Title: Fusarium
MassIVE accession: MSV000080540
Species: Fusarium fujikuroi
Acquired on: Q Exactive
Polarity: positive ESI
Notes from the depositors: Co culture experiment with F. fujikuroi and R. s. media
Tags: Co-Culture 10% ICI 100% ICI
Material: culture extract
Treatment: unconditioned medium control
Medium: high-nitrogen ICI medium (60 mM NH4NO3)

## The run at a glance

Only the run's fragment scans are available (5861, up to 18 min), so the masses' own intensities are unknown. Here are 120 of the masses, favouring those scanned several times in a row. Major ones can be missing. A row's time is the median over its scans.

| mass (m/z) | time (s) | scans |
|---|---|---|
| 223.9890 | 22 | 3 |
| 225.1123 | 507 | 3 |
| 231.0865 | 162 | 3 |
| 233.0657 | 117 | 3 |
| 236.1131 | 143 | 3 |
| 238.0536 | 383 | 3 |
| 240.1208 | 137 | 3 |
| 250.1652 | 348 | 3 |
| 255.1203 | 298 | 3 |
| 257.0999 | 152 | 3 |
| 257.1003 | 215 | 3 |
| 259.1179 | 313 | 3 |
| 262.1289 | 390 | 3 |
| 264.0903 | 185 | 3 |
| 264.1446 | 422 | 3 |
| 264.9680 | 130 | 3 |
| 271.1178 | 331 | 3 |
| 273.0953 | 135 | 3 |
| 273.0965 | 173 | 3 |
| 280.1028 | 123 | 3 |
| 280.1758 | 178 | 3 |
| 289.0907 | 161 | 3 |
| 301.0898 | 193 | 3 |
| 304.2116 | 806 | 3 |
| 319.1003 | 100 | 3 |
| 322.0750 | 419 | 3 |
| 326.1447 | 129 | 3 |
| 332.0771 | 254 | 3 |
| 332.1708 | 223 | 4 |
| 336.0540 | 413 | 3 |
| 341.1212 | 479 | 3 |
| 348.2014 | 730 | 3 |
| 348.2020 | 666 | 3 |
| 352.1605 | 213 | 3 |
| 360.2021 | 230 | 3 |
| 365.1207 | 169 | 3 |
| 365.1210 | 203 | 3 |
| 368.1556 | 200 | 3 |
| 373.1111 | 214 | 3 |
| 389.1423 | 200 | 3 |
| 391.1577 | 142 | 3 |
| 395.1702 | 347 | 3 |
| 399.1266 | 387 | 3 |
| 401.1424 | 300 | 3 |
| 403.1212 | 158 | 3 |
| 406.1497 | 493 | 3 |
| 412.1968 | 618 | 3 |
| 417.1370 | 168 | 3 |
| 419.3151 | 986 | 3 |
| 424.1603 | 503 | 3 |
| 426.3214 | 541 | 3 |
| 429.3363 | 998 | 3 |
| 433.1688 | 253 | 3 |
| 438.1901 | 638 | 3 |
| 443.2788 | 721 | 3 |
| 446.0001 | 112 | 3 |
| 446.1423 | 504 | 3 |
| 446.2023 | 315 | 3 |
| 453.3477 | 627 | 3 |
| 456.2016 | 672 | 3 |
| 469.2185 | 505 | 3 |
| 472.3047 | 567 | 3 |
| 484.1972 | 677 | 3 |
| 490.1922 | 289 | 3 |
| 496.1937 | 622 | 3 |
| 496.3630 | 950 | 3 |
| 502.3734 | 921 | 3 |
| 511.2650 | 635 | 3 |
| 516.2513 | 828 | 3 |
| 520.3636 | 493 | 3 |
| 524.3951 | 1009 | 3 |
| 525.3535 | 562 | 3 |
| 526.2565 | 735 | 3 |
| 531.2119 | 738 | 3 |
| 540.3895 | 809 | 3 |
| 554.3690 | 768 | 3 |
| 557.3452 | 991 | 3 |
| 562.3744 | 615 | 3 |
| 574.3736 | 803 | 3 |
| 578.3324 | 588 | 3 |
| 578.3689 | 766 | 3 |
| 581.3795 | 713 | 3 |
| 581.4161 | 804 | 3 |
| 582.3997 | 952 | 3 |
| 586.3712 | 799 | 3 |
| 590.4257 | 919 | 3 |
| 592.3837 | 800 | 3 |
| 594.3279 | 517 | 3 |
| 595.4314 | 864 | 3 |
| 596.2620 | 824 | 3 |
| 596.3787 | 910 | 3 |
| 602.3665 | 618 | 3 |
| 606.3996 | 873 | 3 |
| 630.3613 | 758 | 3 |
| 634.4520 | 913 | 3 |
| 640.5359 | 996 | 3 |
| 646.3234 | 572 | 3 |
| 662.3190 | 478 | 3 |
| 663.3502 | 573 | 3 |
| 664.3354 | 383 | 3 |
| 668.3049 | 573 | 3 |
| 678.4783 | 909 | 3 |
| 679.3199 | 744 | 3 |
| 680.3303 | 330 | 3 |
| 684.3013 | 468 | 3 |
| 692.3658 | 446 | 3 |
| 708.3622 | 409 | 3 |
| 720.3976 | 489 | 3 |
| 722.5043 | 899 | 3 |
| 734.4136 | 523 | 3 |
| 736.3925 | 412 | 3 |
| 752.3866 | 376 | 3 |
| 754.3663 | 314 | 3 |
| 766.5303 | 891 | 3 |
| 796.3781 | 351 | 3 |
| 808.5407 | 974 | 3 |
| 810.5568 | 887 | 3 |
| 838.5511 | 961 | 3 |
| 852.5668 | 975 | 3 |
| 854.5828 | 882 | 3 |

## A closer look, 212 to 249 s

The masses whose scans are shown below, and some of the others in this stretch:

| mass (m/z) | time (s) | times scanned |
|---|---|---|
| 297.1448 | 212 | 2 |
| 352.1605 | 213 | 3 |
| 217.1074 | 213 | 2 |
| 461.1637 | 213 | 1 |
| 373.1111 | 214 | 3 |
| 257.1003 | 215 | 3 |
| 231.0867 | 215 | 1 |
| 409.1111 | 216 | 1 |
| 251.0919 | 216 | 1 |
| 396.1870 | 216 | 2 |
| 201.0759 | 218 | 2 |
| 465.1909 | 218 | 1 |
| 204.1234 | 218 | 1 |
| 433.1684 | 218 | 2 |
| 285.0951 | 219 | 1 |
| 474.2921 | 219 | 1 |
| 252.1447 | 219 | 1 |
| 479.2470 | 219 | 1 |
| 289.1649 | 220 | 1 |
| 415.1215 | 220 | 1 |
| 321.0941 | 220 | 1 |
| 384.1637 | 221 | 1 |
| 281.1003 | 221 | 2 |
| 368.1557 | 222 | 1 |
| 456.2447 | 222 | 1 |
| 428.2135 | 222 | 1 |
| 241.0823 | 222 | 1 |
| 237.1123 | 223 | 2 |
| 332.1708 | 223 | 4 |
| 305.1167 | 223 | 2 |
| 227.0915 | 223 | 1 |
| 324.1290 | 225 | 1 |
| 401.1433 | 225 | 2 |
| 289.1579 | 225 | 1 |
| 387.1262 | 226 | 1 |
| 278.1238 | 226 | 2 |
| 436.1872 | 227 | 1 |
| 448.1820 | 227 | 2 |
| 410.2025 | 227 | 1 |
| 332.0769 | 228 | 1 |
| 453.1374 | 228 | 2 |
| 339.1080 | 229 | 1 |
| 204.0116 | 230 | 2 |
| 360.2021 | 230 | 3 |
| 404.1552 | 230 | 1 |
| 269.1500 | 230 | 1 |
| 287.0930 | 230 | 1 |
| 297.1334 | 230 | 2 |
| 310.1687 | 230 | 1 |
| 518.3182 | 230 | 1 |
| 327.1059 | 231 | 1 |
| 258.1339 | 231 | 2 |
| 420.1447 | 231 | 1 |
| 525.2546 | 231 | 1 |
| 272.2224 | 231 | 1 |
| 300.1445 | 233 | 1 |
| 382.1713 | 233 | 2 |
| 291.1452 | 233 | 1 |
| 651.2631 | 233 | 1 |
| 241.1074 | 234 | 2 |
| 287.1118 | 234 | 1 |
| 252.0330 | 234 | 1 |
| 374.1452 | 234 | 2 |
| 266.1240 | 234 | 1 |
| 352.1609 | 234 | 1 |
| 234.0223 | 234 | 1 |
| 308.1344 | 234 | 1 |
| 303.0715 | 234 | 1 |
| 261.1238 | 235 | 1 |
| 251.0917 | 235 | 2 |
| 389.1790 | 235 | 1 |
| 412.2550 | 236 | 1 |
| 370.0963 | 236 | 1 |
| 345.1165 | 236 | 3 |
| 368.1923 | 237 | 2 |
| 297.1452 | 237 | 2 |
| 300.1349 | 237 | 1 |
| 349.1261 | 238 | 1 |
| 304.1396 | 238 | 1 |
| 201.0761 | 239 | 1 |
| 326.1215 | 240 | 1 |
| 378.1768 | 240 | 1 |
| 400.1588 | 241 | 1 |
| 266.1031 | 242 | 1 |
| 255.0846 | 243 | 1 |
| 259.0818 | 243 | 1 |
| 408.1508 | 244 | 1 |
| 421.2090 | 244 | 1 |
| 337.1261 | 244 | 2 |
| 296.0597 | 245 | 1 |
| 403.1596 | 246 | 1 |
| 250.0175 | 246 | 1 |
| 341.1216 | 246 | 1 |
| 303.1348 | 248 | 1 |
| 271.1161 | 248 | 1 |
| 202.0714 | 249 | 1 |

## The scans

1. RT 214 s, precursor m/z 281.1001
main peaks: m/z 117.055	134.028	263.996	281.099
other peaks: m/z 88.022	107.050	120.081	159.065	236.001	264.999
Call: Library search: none. No confident formula. Fragments with one fitting formula: 120.081 C8H10N+, 117.055 C5H9O3+, 107.050 C7H7O+.

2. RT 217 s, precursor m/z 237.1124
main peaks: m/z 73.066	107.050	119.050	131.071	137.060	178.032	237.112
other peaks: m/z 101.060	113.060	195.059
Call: C13H17O4+; most likely C13H16O4 as [M+H]+. No structure assigned.

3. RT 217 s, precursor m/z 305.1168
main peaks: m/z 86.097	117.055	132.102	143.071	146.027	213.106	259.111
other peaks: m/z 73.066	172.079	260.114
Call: C12H21N2O5S+; most likely C12H20N2O5S as [M+H]+. No structure assigned.

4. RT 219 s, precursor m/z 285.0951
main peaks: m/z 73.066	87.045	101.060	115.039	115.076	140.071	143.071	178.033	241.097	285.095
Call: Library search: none. No confident formula. Fragments with one fitting formula: 140.071 C7H10NO2+, 115.076 C6H11O2+, 115.039 C5H7O3+, 101.060 C5H9O2+, 87.045 C4H7O2+.

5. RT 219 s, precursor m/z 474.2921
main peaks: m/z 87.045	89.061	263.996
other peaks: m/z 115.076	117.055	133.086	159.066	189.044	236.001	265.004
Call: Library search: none. No confident formula. Fragments with one fitting formula: 133.086 C6H13O3+, 117.055 C5H9O3+, 115.076 C6H11O2+, 89.061 C4H9O2+, 87.045 C4H7O2+.

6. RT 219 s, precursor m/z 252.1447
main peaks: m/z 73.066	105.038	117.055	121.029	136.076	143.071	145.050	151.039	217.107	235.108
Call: Best ion formula, uncertain: C10H22NO6+. This spectrum alone may not be enough to confirm it.

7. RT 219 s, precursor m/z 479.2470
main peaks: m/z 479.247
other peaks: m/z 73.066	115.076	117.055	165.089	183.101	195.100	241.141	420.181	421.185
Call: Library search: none. No confident formula. Fragments with one fitting formula: 117.055 C5H9O3+, 115.076 C6H11O2+.

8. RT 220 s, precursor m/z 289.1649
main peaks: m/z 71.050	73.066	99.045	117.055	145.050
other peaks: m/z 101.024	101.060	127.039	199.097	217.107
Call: Best ion formula, uncertain: C14H25O6+.

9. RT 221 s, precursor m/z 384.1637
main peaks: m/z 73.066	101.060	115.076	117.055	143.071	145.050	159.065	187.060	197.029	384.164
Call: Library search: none. Candidate ion formulas, none certain: C18H26NO8+, score 0.19. Fragments with one fitting formula: 117.055 C5H9O3+, 115.076 C6H11O2+, 101.060 C5H9O2+.

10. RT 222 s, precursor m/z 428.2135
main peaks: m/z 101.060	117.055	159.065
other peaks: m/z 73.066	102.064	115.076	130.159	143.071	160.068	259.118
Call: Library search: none. Candidate ion formulas, none certain: C17H34NO11+, score 0.20. Fragments with one fitting formula: 117.055 C5H9O3+, 115.076 C6H11O2+, 101.060 C5H9O2+.

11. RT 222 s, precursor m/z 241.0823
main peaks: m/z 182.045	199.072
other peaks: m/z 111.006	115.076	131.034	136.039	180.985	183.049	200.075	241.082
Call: C10H13N2O5+; most likely C10H12N2O5 as [M+H]+. No structure assigned.

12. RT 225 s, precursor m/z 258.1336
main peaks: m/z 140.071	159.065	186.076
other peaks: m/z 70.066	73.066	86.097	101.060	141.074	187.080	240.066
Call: Best ion formula, uncertain: C12H20NO5+.

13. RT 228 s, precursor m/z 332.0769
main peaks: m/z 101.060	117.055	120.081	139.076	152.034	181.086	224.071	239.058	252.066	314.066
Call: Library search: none. Candidate ion formulas, none certain: C16H14NO7+, score 0.55; C11H19NNaO7S+, score 0.43. The first would be C16H13NO7 as [M+H]+. Fragments with one fitting formula: 120.081 C8H10N+, 117.055 C5H9O3+, 101.060 C5H9O2+.

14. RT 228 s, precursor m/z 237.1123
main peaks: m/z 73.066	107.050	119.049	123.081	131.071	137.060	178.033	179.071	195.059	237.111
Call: C13H17O4+; most likely C13H16O4 as [M+H]+. No structure assigned.

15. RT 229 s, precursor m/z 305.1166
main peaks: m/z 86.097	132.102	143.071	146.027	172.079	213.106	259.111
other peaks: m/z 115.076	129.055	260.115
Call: C12H21N2O5S+; most likely C12H20N2O5S as [M+H]+. No structure assigned. Class: Carboxylic acids and derivatives.

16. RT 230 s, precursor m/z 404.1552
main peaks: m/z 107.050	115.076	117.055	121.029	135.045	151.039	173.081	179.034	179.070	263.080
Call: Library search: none. No confident formula. Fragments with one fitting formula: 117.055 C5H9O3+, 115.076 C6H11O2+, 107.050 C7H7O+.

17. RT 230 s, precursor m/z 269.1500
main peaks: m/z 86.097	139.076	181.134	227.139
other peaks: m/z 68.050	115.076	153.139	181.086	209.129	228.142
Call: C13H21N2O4+; most likely C13H20N2O4 as [M+H]+. No structure assigned.
Ranked candidates for C13H20N2O4 [M+H]+:
- 10% Nigrosporaamide B, CC(=O)OC1CC2C(=O)NC(CC(C)C)C(=O)N2C1
- 90% something else

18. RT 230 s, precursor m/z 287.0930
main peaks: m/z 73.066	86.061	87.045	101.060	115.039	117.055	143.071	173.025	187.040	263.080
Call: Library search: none. No confident formula. Fragments with one fitting formula: 117.055 C5H9O3+, 115.039 C5H7O3+, 101.060 C5H9O2+, 87.045 C4H7O2+, 86.061 C4H8NO+.

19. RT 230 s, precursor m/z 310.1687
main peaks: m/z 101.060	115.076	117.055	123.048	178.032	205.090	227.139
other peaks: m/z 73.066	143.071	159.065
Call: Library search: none. No confident formula. Fragments with one fitting formula: 117.055 C5H9O3+, 115.076 C6H11O2+, 101.060 C5H9O2+.

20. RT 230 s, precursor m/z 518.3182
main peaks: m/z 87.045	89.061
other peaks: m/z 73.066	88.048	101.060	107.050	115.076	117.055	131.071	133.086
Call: C22H48NO12+; most likely C22H44O12 as [M+NH4]+. No structure assigned.
Ranked candidates for C22H44O12 [M+NH4]+:
- 21% CC(=O)OCCOCCOCCOCCOCCOCCOCCOCCOCCOCCO (in silico)
- 3% COC(=O)CCOCCOCCOCCOCCOCCOCCOCCOCCOCCO
- 76% something else

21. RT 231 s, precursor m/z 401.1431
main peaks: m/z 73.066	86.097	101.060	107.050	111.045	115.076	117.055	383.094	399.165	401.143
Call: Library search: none. No confident formula. Fragments with one fitting formula: 117.055 C5H9O3+, 115.076 C6H11O2+, 111.045 C6H7O2+, 107.050 C7H7O+, 86.097 C5H12N+.

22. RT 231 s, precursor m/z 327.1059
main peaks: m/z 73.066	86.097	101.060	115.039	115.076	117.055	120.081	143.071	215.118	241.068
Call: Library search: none. No confident formula. Fragments with one fitting formula: 120.081 C8H10N+, 117.055 C5H9O3+, 115.076 C6H11O2+, 101.060 C5H9O2+, 86.097 C5H12N+.

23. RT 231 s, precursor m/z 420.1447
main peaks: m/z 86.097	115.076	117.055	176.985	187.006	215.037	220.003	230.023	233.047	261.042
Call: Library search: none. No confident formula. Fragments with one fitting formula: 117.055 C5H9O3+, 115.076 C6H11O2+, 86.097 C5H12N+.

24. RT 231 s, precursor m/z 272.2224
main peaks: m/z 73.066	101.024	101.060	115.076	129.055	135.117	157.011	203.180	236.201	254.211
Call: Composition C15H30NO3+; not identified further.

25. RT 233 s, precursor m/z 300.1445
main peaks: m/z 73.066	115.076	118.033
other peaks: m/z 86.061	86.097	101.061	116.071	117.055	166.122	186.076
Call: Best ion formula, uncertain: C14H22NO6+.

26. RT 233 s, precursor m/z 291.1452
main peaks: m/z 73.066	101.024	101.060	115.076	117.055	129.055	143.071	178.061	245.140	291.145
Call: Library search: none. Candidate ion formulas, none certain: C14H19N4O3+, score 0.77. The first would be C14H18N4O3 as [M+H]+. Mass differences fit CH2O2 to 245.140. Fragments with one fitting formula: 129.055 C6H9O3+, 117.055 C5H9O3+, 115.076 C6H11O2+, 101.060 C5H9O2+, 101.024 C4H5O3+.

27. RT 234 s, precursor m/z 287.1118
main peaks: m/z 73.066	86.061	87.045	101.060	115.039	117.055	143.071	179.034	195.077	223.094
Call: Best ion formula, uncertain: C13H19O7+. This scan alone may not settle the call.

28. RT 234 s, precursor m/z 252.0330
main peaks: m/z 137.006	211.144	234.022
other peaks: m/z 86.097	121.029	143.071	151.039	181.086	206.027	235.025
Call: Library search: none. Candidate ion formulas, none certain: C11H10NO4S+, score 0.57. The first would be C11H9NO4S as [M+H]+. Mass differences fit CH2O2 to 206.027.

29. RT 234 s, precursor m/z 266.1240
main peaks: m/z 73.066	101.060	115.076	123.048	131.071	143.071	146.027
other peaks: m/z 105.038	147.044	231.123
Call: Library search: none. Candidate ion formulas, none certain: C10H20NO7+, score 0.17. Fragments with one fitting formula: 131.071 C6H11O3+, 115.076 C6H11O2+, 101.060 C5H9O2+, 73.066 C4H9O+.

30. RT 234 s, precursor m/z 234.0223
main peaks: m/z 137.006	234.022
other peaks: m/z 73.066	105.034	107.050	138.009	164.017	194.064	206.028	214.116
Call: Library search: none. Candidate ion formulas, none certain: C11H8NO3S+, score 0.45. Mass differences fit CO to 206.028. Fragments with one fitting formula: 107.050 C7H7O+.

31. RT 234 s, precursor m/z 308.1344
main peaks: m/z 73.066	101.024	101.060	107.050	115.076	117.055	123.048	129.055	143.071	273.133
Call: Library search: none. No confident formula. Fragments with one fitting formula: 129.055 C6H9O3+, 117.055 C5H9O3+, 115.076 C6H11O2+, 101.060 C5H9O2+, 101.024 C4H5O3+.

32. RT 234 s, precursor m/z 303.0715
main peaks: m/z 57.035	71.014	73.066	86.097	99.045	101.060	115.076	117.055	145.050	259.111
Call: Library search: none. No confident formula. Fragments with one fitting formula: 117.055 C5H9O3+, 115.076 C6H11O2+, 101.060 C5H9O2+, 99.045 C5H7O2+, 73.066 C4H9O+.

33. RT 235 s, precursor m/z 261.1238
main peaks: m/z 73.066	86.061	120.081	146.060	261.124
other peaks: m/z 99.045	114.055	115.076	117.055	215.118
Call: C14H17N2O3+; most likely C14H16N2O3 as [M+H]+. No structure assigned. Class: Carboxylic acids and derivatives.
Ranked candidates for C14H16N2O3 [M+H]+:
- 20% cyclo(Phe-4-Hyp), O=C1C(Cc2ccccc2)N=C(O)C2CC(O)CN12
- 16% cyclo(-L-Phe-D-6-Hyp), O=C1C(Cc2ccccc2)N=C(O)C2(O)CCCN12
- 64% something else

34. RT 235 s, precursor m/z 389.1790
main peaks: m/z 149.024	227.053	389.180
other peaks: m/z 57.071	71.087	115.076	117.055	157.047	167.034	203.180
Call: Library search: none. No confident formula. Fragments with one fitting formula: 117.055 C5H9O3+, 115.076 C6H11O2+.

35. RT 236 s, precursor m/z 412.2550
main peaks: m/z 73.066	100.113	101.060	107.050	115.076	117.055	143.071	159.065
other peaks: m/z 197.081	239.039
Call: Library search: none. Candidate ion formulas, none certain: C18H38NO9+, score 0.09. Fragments with one fitting formula: 117.055 C5H9O3+, 115.076 C6H11O2+, 107.050 C7H7O+, 101.060 C5H9O2+, 100.113 C6H14N+.

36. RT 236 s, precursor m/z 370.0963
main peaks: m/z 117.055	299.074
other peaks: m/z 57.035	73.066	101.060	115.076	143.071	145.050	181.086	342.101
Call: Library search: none. No confident formula. Fragments with one fitting formula: 117.055 C5H9O3+, 115.076 C6H11O2+, 101.060 C5H9O2+.

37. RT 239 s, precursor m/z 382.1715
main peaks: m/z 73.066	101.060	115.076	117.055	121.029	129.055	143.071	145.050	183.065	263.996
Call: Best ion formula, uncertain: C15H28NO10+.

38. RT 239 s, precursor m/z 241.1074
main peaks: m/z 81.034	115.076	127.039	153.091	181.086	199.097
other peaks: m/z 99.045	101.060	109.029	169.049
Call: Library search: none. Candidate ion formulas, none certain: C12H17O5+, score 0.56. The first would be C12H16O5 as [M+H]+. Mass differences fit C2H2O to 199.097, C2H4O2 to 181.086. Fragments with one fitting formula: 127.039 C6H7O3+, 115.076 C6H11O2+, 109.029 C6H5O2+, 101.060 C5H9O2+, 81.034 C5H5O+.

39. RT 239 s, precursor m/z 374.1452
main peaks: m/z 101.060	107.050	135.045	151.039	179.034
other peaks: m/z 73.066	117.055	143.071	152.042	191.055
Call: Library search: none. Candidate ion formulas, none certain: C16H24NO9+, score 0.68. Fragments with one fitting formula: 117.055 C5H9O3+, 107.050 C7H7O+, 101.060 C5H9O2+, 73.066 C4H9O+.

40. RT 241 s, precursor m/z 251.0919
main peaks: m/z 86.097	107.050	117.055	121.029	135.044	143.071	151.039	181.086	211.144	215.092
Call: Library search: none. No confident formula. Fragments with one fitting formula: 117.055 C5H9O3+, 107.050 C7H7O+, 86.097 C5H12N+.

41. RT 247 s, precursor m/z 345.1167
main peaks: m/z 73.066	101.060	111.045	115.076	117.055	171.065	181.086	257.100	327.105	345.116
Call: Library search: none. No confident formula. Fragments with one fitting formula: 117.055 C5H9O3+, 115.076 C6H11O2+, 111.045 C6H7O2+, 101.060 C5H9O2+, 73.066 C4H9O+.

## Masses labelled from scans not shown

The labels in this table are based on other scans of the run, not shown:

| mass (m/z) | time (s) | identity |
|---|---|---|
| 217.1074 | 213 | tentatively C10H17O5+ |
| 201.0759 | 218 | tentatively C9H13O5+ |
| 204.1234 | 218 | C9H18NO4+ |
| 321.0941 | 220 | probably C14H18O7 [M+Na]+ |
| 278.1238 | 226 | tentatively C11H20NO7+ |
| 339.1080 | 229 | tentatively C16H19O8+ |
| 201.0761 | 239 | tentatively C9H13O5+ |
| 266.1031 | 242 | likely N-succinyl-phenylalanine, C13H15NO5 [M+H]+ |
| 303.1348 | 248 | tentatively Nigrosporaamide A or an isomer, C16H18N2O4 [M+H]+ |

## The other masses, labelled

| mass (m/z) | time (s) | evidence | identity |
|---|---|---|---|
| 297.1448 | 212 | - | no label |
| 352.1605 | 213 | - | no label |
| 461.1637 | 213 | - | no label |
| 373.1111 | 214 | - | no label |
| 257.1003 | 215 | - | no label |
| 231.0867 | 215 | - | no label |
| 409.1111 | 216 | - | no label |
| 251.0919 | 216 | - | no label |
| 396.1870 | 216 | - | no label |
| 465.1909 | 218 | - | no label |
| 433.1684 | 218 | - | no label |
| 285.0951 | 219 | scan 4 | no label |
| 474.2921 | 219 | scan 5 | no label |
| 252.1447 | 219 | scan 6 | tentatively C10H22NO6+ |
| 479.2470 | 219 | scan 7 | no label |
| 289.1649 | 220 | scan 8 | tentatively C14H25O6+ |
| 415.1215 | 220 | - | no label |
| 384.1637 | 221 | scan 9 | no label |
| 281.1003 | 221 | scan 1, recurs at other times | no label (perhaps background, or a peak's tail) |
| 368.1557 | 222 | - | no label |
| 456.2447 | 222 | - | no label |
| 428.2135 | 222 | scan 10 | no label |
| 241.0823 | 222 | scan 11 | probably C10H12N2O5 [M+H]+ |
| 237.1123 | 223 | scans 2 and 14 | probably C13H16O4 [M+H]+ |
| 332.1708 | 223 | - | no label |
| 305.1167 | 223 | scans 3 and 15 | probably C12H20N2O5S [M+H]+ |
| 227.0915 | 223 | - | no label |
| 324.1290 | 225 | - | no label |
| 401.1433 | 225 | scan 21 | no label |
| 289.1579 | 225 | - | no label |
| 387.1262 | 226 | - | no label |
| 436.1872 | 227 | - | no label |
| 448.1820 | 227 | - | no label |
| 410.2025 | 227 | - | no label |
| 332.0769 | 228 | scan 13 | no label |
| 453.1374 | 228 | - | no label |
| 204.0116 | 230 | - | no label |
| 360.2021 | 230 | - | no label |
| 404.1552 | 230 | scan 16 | no label |
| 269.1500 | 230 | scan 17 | probably C13H20N2O4 [M+H]+ |
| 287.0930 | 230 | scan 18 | no label |
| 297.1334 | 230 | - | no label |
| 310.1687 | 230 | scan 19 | no label |
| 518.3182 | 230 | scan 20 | probably C22H44O12 [M+NH4]+ |
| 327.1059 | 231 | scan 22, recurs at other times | no label (perhaps background, or a peak's tail) |
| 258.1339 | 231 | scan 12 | tentatively C12H20NO5+ |
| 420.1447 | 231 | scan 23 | no label |
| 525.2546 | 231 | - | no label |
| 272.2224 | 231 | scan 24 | C15H30NO3+ |
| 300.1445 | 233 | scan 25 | tentatively C14H22NO6+ |
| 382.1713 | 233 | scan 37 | tentatively C15H28NO10+ |
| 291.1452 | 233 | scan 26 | no label |
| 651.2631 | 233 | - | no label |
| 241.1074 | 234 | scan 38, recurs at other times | no label (perhaps background, or a peak's tail) |
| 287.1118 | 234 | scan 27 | tentatively C13H19O7+ |
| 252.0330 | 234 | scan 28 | no label |
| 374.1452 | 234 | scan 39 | no label |
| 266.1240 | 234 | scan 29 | no label |
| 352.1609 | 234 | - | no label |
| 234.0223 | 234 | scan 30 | no label |
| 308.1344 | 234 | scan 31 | no label |
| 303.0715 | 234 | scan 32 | no label |
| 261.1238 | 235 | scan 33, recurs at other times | probably C14H16N2O3 [M+H]+ (perhaps background, or a peak's tail) |
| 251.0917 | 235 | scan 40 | no label |
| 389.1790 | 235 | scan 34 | no label |
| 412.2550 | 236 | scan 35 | no label |
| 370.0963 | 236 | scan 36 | no label |
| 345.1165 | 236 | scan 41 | no label |
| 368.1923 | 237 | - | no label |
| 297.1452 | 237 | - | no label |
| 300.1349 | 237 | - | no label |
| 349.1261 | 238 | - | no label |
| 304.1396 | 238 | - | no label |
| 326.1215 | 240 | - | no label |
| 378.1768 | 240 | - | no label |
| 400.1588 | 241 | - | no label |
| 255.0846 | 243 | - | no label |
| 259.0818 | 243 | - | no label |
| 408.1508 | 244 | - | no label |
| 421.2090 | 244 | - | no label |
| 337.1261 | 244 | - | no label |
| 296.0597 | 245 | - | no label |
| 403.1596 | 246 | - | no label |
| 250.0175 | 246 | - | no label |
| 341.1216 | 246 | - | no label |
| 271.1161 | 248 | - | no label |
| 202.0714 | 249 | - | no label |